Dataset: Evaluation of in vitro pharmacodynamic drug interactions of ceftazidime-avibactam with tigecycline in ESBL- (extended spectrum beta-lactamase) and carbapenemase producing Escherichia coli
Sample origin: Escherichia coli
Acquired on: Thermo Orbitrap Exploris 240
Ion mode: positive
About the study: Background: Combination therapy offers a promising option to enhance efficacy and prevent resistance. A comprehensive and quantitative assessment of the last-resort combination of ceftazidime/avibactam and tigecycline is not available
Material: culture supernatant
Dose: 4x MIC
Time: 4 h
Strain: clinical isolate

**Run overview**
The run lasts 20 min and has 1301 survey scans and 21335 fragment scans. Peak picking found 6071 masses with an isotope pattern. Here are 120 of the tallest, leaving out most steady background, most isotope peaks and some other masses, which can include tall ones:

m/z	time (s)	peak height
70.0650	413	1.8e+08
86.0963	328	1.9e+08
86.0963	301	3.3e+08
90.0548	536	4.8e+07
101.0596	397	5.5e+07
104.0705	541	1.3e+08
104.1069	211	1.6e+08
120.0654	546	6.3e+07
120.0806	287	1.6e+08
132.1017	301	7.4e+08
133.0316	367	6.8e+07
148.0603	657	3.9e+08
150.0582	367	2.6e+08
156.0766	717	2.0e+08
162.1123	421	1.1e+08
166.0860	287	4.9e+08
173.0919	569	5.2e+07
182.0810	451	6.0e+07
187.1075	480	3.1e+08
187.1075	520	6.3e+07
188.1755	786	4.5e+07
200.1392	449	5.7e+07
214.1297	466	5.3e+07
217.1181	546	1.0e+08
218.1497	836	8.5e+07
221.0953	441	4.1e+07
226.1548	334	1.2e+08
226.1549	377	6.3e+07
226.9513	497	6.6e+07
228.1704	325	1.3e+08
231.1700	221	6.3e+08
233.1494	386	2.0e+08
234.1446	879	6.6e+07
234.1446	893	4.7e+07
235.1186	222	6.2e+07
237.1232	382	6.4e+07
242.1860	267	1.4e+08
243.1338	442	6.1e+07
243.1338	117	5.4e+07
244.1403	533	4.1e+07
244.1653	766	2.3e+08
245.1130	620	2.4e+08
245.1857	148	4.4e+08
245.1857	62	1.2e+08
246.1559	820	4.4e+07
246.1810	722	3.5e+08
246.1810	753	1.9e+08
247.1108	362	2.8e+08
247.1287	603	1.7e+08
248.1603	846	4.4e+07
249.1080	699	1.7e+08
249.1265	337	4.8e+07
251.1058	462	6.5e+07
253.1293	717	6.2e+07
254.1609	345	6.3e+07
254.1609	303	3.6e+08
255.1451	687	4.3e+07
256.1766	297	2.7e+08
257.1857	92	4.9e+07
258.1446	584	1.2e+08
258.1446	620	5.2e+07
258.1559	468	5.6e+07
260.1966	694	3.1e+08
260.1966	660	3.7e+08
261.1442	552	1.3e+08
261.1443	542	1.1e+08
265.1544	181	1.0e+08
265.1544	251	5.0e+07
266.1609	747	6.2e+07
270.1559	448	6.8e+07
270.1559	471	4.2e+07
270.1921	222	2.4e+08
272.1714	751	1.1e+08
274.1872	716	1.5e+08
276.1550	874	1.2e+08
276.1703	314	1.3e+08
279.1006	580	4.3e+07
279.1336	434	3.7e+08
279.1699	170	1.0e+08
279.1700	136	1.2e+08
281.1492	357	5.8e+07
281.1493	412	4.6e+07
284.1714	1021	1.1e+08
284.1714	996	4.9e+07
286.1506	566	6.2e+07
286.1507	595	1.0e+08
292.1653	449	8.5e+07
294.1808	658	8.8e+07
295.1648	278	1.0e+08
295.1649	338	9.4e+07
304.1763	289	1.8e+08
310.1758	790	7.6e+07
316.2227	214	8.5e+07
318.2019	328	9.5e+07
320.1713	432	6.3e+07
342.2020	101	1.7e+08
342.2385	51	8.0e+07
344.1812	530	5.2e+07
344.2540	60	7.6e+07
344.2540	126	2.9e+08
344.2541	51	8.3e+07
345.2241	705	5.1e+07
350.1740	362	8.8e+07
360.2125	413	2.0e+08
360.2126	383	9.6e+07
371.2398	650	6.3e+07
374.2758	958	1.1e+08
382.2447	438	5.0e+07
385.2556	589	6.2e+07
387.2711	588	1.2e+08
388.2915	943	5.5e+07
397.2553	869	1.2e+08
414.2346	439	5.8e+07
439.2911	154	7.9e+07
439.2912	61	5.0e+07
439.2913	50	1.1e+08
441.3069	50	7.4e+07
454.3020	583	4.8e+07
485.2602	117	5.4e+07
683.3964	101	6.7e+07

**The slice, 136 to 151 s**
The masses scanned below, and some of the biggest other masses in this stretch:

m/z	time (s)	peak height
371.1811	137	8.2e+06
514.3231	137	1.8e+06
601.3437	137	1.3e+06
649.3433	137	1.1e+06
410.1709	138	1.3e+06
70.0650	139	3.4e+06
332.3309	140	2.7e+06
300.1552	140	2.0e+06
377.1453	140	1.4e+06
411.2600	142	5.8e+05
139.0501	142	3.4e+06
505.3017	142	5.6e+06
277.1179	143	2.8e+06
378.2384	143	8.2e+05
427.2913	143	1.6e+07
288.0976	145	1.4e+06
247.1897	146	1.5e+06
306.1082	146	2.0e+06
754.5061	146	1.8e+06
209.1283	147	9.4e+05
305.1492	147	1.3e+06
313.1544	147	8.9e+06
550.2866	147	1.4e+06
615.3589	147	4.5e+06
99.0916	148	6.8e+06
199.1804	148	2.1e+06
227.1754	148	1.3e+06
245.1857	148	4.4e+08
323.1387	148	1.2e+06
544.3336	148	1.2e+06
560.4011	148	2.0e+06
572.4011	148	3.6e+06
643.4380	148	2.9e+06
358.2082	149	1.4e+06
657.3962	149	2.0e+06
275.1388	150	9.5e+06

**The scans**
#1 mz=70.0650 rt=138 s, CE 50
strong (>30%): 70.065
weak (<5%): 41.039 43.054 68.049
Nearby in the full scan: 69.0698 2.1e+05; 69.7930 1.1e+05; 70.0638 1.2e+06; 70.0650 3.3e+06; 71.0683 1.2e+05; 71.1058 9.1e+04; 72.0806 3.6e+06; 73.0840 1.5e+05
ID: The ion is C4H8N+. Confidence 0.99.
Fragment ions:
70.065 = C4H8N+ precursor
43.054 = C3H7+ loss of HCN
41.039 = C3H5+ loss of CH3N

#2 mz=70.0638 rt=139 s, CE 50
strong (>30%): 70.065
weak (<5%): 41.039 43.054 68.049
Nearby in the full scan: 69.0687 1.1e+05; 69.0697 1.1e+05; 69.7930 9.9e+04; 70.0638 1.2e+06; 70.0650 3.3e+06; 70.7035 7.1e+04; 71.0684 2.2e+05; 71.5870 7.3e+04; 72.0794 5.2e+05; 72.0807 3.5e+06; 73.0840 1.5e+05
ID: Ion formula probably C4H8N+. Confidence 0.88.
Fragment ions:
70.065 = C4H8N+ precursor
43.054 = C3H7+ loss of HCN
41.039 = C3H5+ loss of CH3N

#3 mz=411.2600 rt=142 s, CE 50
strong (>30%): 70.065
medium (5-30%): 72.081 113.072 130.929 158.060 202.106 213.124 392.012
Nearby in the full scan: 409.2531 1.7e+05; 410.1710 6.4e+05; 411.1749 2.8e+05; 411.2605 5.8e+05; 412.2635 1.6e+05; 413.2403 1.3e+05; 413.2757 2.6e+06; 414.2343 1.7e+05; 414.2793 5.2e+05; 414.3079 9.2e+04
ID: [M+H]+ of C20H34N4O5; a weak lead is CC(C)C(N)C(=O)NC(C(=O)N1CCCC1C(=O)N1CCCC1C(=O)O)C(C)C or something close to it. Confidence 0.62. Likely class: Polypeptides.
Fragment ions:
158.060 = C10H8NO+
72.081 = C4H10N+
70.065 = C4H8N+

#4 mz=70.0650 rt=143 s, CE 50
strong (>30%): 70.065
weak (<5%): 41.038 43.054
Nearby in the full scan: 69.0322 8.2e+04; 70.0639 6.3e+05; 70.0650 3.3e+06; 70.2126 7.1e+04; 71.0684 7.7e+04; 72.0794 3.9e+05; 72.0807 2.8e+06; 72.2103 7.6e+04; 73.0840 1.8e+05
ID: The ion is C4H8N+. Possibly formed in the source. Confidence 0.98.
Fragment ions:
70.065 = C4H8N+ precursor
43.054 = C3H7+ loss of HCN
41.038 = C3H5+ loss of CH3N

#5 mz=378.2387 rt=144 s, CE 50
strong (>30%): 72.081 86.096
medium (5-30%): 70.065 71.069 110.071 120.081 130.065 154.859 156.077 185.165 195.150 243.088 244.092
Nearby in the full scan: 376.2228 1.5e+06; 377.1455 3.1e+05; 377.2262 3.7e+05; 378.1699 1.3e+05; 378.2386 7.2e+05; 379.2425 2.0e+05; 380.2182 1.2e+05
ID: [M+H]+ of C20H31N3O4; a weak lead is Val-Ile-Phe, CCC(C)C(NC(=O)C(N)C(C)C)C(=O)NC(Cc1ccccc1)C(=O)O or something close to it. Confidence 0.52.
Fragment ions:
195.150 = C11H19N2O+ loss of C9H13NO3
185.165 = C10H21N2O+ loss of C10H11NO3
156.077 = C6H10N3O2+
130.065 = C9H8N+
120.081 = C8H10N+
110.071 = C5H8N3+
86.096 = C5H12N+
72.081 = C4H10N+
70.065 = C4H8N+

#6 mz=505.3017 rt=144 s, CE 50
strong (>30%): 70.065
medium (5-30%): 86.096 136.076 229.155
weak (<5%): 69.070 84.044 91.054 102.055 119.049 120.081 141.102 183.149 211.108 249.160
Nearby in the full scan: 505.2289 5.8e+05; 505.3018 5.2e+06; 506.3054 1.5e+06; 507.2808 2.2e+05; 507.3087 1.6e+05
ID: [M+H]+ of C26H40N4O6; a weak lead is CCC(C)C(NC(=O)C1CCCN1C(=O)C(NC(=O)C(N)Cc1ccc(O)cc1)C(C)CC)C(=O)O or something close to it. Confidence 0.52.
Fragment ions:
249.160 = C14H21N2O2+
229.155 = C11H21N2O3+
136.076 = C8H10NO+
86.096 = C5H12N+
70.065 = C4H8N+

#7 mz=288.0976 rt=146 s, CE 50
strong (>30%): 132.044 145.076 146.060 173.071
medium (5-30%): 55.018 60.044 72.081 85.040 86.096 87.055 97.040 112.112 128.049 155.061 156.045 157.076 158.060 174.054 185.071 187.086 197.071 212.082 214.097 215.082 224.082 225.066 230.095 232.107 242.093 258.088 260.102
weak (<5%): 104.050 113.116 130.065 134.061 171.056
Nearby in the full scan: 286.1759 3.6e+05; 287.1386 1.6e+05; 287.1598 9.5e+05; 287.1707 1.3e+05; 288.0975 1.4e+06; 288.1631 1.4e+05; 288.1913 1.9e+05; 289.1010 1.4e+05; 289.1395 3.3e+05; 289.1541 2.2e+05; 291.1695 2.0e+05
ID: Likely formula C14H13N3O4 ([M+H]+, ion C14H14N3O4+). Confidence 0.78.
Fragment ions:
260.102 = C13H14N3O3+ loss of CO
242.093 = C13H12N3O2+ loss of CH2O2
232.107 = C12H14N3O2+ loss of C2O2
225.066 = C13H9N2O2+ loss of CH5NO2
224.082 = C13H10N3O+ loss of CH2O2 + H2O
214.097 = C12H12N3O+ loss of C2H2O3
212.082 = C12H10N3O+ loss of C2H4O3
197.071 = C12H9N2O+ loss of C2H5NO3
187.086 = C11H11N2O+ loss of C3H3NO3
185.071 = C11H9N2O+ loss of C3H5NO3
174.054 = C10H8NO2+ loss of C4H6N2O2
173.071 = C10H9N2O+ loss of C4H5NO3
171.056 = C10H7N2O+ loss of C4H7NO3
158.060 = C10H8NO+ loss of C4H6N2O3
157.076 = C10H9N2+ loss of C4H5NO4
156.045 = C10H6NO+ loss of C4H8N2O3
155.061 = C10H7N2+ loss of C4H7NO4
146.060 = C9H8NO+ loss of C5H6N2O3
145.076 = C9H9N2+ loss of C5H5NO4
134.061 = C8H8NO+ loss of C6H6N2O3
132.044 = C8H6NO+ loss of C6H8N2O3
130.065 = C9H8N+ loss of C5H6N2O4
128.049 = C9H6N+ loss of C5H8N2O4
104.050 = C7H6N+ loss of C7H8N2O4
97.040 = C4H5N2O+ loss of C10H9NO3
87.055 = C3H7N2O+
85.040 = C3H5N2O+
60.044 = C2H6NO+
55.018 = C3H3O+

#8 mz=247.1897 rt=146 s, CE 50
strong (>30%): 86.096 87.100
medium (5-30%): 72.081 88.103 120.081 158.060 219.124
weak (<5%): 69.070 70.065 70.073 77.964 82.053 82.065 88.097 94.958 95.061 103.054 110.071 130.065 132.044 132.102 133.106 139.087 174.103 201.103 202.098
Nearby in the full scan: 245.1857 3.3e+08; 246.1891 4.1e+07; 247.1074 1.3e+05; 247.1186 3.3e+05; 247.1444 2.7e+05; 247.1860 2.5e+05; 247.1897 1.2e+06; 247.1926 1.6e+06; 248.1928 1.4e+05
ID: Low-mass fragments fit 120.081 C8H10N+, 86.096 C5H12N+, 72.081 C4H10N+. Often a marker: 120.081 (phenylalanine immonium), 86.096 (leucine or isoleucine immonium); isomers are possible. The spectrum may be mixed.

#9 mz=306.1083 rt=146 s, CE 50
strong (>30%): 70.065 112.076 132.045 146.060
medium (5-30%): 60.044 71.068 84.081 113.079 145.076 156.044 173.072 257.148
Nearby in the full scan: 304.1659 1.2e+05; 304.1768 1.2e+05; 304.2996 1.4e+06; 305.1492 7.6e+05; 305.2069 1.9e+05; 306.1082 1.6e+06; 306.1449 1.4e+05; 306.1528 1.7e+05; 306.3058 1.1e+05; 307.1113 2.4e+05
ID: The ion is C14H16N3O5+. Confidence 0.97.
Fragment ions:
173.072 = C10H9N2O+ loss of C4H7NO4
156.044 = C10H6NO+ loss of C4H10N2O4
146.060 = C9H8NO+ loss of C5H8N2O4
145.076 = C9H9N2+ loss of C5H7NO5
132.045 = C8H6NO+ loss of C6H10N2O4
112.076 = C6H10NO+ loss of C8H6N2O4
84.081 = C5H10N+
70.065 = C4H8N+
60.044 = C2H6NO+

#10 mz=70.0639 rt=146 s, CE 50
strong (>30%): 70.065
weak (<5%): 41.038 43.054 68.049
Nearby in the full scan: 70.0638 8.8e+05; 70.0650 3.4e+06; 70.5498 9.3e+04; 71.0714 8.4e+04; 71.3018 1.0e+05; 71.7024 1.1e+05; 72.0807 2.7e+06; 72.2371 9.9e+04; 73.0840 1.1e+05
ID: Ion formula probably C4H8N+. Confidence 0.88.
Fragment ions:
70.065 = C4H8N+ precursor
43.054 = C3H7+ loss of HCN
41.038 = C3H5+ loss of CH3N

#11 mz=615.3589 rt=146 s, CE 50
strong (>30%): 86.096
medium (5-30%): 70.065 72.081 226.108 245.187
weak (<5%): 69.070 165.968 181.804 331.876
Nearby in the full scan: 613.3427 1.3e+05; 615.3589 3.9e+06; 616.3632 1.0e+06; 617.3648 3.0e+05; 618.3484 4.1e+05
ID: Low-mass fragments fit 86.096 C5H12N+, 72.081 C4H10N+, 70.065 C4H8N+. Often a marker: 86.096 (leucine or isoleucine immonium); isomers are possible.

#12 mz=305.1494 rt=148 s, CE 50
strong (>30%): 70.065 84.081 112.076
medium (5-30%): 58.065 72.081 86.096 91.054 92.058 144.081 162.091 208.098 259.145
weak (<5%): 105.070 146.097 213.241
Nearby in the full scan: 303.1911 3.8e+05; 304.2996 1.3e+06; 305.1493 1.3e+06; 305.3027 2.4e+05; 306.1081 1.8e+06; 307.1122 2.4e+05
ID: Likely formula C16H20N2O4 ([M+H]+, ion C16H21N2O4+). Confidence 0.81. Likely class: Carboxylic acids and derivatives.
Fragment ions:
259.145 = C15H19N2O2+ loss of CH2O2
208.098 = C11H14NO3+ loss of C5H7NO
162.091 = C10H12NO+ loss of C6H9NO3
146.097 = C10H12N+ loss of C6H9NO4
144.081 = C10H10N+ loss of C6H11NO4
112.076 = C6H10NO+ loss of C10H11NO3
91.054 = C7H7+
86.096 = C5H12N+
84.081 = C5H10N+
72.081 = C4H10N+
70.065 = C4H8N+
58.065 = C3H8N+

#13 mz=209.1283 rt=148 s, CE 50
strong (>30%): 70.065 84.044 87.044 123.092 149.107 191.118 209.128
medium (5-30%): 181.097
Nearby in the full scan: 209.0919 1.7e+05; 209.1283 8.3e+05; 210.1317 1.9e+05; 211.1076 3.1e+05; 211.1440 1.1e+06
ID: Ion formula probably C11H17N2O2+. Confidence 0.68.
Fragment ions:
209.128 = C11H17N2O2+ precursor
191.118 = C11H15N2O+ loss of H2O
181.097 = C9H13N2O2+ loss of C2H4
149.107 = C9H13N2+ loss of C2H4O2
123.092 = C7H11N2+ loss of C4H6O2
87.044 = C4H7O2+ loss of C7H10N2
84.044 = C4H6NO+ loss of C7H11NO
70.065 = C4H8N+ loss of C7H9NO2

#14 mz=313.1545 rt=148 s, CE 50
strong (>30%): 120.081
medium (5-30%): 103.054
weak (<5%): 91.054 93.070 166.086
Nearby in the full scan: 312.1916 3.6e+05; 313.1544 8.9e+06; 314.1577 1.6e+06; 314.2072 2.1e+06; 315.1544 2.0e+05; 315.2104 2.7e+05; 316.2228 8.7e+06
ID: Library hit: Phe-Phe; C18H20N2O3; [M+H]+; NC(Cc1ccccc1)C(=O)NC(Cc1ccccc1)C(=O)O. Compound class: Carboxylic acids and derivatives.
Fragment ions:
166.086 = C9H12NO2+ loss of C9H9NO
120.081 = C8H10N+ phenylalanine immonium
103.054 = C8H7+
93.070 = C7H9+
91.054 = C7H7+ benzyl/tropylium

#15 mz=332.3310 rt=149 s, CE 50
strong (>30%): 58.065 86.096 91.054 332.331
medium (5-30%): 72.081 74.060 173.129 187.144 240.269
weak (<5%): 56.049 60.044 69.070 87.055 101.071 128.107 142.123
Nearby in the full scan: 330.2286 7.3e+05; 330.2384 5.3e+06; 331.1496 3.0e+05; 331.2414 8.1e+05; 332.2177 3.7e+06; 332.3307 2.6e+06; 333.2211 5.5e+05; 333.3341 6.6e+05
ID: [M]+ of C23H42N: Benzyl-dimethyl-tetradecylammonium, CCCCCCCCCCCCCC[N+](C)(C)Cc1ccccc1, or an isomer much like it. Confidence 0.91. Likely class: Benzene and substituted derivatives.
Fragment ions:
332.331 = C23H42N+ precursor
240.269 = C16H34N+ loss of C7H8
91.054 = C7H7+
86.096 = C5H12N+
72.081 = C4H10N+
58.065 = C3H8N+

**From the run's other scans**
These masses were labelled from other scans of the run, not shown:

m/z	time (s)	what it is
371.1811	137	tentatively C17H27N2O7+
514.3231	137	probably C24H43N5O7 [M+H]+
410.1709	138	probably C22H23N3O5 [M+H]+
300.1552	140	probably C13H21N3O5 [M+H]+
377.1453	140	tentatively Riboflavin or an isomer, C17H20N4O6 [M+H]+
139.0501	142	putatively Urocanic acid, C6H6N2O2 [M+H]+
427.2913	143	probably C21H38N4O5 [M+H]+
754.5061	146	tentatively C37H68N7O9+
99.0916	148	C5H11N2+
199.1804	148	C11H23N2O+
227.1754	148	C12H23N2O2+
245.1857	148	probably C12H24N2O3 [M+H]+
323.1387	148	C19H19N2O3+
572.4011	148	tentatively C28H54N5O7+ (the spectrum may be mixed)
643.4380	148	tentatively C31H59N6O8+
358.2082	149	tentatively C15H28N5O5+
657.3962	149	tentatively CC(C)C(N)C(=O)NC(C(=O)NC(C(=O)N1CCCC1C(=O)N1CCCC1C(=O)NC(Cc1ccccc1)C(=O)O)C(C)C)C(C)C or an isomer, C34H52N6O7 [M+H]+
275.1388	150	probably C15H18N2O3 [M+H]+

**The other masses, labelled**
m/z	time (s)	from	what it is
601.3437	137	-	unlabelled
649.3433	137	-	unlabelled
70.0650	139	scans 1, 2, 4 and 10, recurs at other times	C4H8N+ (perhaps background, or a peak's tail)
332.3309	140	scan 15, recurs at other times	Benzyl-dimethyl-tetradecylammonium or an isomer, C23H42N [M]+, usually a lab contaminant (perhaps background, or a peak's tail)
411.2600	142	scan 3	tentatively CC(C)C(N)C(=O)NC(C(=O)N1CCCC1C(=O)N1CCCC1C(=O)O)C(C)C or an isomer, C20H34N4O5 [M+H]+
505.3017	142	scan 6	tentatively CCC(C)C(NC(=O)C1CCCN1C(=O)C(NC(=O)C(N)Cc1ccc(O)cc1)C(C)CC)C(=O)O or an isomer, C26H40N4O6 [M+H]+
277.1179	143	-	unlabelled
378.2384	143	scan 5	tentatively Val-Ile-Phe or an isomer, C20H31N3O4 [M+H]+
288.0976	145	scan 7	probably C14H13N3O4 [M+H]+
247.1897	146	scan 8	unlabelled
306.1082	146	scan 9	C14H16N3O5+
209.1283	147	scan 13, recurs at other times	tentatively C11H17N2O2+ (perhaps background, or a peak's tail)
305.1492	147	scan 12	probably C16H20N2O4 [M+H]+
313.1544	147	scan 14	putatively Phe-Phe, C18H20N2O3 [M+H]+
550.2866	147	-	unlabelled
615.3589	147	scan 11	unlabelled
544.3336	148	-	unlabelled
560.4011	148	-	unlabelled